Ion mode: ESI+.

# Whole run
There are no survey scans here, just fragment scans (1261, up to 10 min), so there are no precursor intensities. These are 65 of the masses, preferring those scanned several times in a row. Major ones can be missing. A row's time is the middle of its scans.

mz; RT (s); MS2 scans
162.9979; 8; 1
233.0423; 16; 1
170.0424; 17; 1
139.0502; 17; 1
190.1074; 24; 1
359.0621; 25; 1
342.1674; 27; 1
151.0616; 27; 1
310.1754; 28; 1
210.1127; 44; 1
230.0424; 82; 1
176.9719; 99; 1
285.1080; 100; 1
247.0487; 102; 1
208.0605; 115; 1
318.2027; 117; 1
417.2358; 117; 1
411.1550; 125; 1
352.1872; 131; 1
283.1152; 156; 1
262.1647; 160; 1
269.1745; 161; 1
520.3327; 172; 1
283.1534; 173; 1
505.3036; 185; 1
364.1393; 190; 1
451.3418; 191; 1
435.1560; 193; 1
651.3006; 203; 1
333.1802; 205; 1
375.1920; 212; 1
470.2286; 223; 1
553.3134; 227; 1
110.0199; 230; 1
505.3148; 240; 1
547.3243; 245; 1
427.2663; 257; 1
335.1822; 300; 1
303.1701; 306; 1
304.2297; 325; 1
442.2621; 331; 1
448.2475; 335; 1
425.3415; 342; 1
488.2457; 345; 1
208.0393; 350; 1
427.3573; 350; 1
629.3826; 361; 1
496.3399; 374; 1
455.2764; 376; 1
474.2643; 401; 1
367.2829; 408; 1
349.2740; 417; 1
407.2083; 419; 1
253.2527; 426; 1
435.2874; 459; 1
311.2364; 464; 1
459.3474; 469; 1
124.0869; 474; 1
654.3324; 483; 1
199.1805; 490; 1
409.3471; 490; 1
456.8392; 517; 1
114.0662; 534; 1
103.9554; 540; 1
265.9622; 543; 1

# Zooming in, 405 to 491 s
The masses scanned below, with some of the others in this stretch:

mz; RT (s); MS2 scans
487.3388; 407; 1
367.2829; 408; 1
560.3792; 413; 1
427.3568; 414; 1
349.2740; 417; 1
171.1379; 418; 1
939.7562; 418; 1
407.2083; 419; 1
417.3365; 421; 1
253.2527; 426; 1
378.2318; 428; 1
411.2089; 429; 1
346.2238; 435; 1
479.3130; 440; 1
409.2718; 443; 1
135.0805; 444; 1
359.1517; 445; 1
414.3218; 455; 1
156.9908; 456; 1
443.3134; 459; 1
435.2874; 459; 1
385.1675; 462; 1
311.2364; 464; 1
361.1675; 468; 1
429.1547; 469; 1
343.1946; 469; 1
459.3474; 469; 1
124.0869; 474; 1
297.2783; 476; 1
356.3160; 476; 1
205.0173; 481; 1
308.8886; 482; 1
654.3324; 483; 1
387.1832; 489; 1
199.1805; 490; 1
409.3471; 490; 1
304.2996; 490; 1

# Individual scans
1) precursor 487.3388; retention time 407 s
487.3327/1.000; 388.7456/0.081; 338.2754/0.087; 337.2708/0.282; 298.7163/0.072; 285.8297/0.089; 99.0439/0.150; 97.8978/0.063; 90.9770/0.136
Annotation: The ion is C28H48NaO5+. Another ion of the same compound would help confirm this.

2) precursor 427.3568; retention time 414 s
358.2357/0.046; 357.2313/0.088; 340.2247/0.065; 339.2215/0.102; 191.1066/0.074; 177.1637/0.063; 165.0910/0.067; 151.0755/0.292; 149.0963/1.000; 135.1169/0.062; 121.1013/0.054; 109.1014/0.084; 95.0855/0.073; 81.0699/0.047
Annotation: Ion C29H47O2+, likely [M+H]+ of C29H46O2; structure open. Estimated probability 0.81. Likely class: Prenol lipids.
Ranked candidates for C29H46O2 [M+H]+: 0.43 CC(C)=CCCC(C)=CCCC(C)CCCC1(C)CCc2c(C)c(O)c(C)c(C)c2O1; 0.11 CC(C)=CCCC(C)=CCCC(C)=CCCC(C)CCc1c(C)c(O)c(C)c(C)c1O; 0.46 something else
Peaks: 191.1066 = C12H15O2+; 177.1637 = C13H21+; 165.0910 = C10H13O2+; 151.0755 = C9H11O2+; 149.0963 = C10H13O+; 135.1169 = C10H15+; 121.1013 = C9H13+; 109.1014 = C8H13+; 95.0855 = C7H11+; 81.0699 = C6H9+

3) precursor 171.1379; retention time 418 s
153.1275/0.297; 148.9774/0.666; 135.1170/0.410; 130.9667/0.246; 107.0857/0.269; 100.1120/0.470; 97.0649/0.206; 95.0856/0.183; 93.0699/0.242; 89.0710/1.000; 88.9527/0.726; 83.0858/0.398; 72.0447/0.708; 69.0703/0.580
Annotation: Ion C10H19O2+, likely [M+H]+ of C10H18O2; structure open. Much of the strong signal is not assigned to this ion.

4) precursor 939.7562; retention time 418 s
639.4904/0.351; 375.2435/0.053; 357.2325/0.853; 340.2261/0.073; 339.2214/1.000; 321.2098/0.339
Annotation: Tentative composition C54H103N2O10+. Another ion of the same compound would help confirm this. Estimated probability 0.58.
Peaks: 375.2435 = C25H31N2O+; 357.2325 = C25H29N2+; 321.2098 = C22H27NO+•

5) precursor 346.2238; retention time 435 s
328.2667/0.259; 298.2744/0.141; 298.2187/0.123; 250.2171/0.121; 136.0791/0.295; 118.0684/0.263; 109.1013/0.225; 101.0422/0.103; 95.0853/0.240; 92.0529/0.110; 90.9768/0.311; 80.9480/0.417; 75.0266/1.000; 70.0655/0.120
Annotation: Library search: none. No formula scored well. By mass alone: 109.1013 C8H13+, 95.0853 C7H11+, 70.0655 C4H8N+.

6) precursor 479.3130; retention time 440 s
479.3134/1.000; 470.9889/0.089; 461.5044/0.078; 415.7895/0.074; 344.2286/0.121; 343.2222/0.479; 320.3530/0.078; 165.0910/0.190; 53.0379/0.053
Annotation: Tentative composition C29H44NaO4+. This scan alone may not settle the call.

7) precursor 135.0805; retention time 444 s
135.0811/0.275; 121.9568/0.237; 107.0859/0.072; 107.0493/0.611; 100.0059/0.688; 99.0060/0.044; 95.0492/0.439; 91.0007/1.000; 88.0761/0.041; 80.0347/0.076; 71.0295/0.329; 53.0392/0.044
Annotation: The ion is C9H11O+. Much of the strong signal is not assigned to this ion.

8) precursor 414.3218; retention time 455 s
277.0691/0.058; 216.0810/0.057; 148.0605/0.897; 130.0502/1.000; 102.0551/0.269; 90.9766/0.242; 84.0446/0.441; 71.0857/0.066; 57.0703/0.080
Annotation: [M+H]+ of C23H43NO5; probably Glu-C18:0, CCCCCCCCCCCCCCCCCC(=O)NC(CCC(=O)O)C(=O)O or a near isomer. Estimated probability 0.86. Likely class: Carboxylic acids and derivatives.
Peaks: 148.0605 = C5H10NO4+; 130.0502 = C5H8NO3+; 102.0551 = C4H8NO2+; 84.0446 = C4H6NO+; 71.0857 = C5H11+; 57.0703 = C4H9+

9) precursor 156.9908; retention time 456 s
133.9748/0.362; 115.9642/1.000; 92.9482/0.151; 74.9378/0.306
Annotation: Reads as inorganic or metal-containing ion. Estimated probability 0.80.

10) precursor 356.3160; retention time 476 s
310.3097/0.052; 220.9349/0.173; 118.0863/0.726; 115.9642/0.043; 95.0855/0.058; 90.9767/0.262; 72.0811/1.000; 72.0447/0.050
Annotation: Ion C21H42NO3+, likely [M+H]+ of C21H41NO3; structure open. Estimated probability 0.96. Likely class: Carboxylic acids and derivatives.
Peaks: 310.3097 = C20H40NO+ loss of CH2O2; 118.0863 = C5H12NO2+; 95.0855 = C7H11+; 72.0811 = C4H10N+; 72.0447 = C3H6NO+

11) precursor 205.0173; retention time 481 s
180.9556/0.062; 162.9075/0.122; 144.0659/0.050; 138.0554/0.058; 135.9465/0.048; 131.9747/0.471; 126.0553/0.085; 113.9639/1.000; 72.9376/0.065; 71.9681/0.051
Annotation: Reads as inorganic or metal-containing ion. Estimated probability 0.80.

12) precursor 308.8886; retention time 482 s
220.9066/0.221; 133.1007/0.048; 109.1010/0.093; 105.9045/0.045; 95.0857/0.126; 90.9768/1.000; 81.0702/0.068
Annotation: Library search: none. No formula scored well. By mass alone: 95.0857 C7H11+, 81.0702 C6H9+.

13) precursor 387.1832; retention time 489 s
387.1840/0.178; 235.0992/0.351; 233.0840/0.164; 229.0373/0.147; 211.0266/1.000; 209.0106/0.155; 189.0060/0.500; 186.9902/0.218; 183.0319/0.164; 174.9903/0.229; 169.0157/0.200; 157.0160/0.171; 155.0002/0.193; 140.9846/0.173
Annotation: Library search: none. No formula scored well.

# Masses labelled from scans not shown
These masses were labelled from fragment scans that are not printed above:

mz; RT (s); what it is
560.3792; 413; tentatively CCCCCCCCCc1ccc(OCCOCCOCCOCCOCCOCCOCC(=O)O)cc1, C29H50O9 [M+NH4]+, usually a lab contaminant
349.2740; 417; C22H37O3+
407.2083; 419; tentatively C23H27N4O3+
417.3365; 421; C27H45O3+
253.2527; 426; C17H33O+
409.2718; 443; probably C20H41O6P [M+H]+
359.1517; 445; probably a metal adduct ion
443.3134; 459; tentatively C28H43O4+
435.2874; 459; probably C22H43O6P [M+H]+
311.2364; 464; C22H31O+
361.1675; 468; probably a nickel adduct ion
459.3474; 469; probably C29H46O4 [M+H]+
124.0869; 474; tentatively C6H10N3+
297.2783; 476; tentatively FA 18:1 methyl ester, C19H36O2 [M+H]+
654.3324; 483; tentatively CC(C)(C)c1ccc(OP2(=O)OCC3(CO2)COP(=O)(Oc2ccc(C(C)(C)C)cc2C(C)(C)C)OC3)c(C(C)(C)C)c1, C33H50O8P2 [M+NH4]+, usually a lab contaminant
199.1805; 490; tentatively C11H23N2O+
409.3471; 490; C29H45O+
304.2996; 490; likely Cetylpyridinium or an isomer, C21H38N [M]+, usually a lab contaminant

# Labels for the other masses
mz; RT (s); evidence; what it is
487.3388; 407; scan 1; probably C28H48NaO5+
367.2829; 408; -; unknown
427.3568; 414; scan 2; probably C29H46O2 [M+H]+
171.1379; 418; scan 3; probably C10H18O2 [M+H]+ (the spectrum may be mixed)
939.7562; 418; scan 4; tentatively C54H103N2O10+
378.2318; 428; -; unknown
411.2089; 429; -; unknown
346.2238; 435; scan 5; unknown
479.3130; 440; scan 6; tentatively C29H44NaO4+
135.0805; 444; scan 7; probably C9H11O+ (the spectrum may be mixed)
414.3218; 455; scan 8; likely Glu-C18:0 or an isomer, C23H43NO5 [M+H]+
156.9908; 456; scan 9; probably an inorganic or metal-containing ion
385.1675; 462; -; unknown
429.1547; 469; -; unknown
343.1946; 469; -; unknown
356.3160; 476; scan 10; probably C21H41NO3 [M+H]+
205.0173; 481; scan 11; probably an inorganic or metal-containing ion
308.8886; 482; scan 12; unknown
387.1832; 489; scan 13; unknown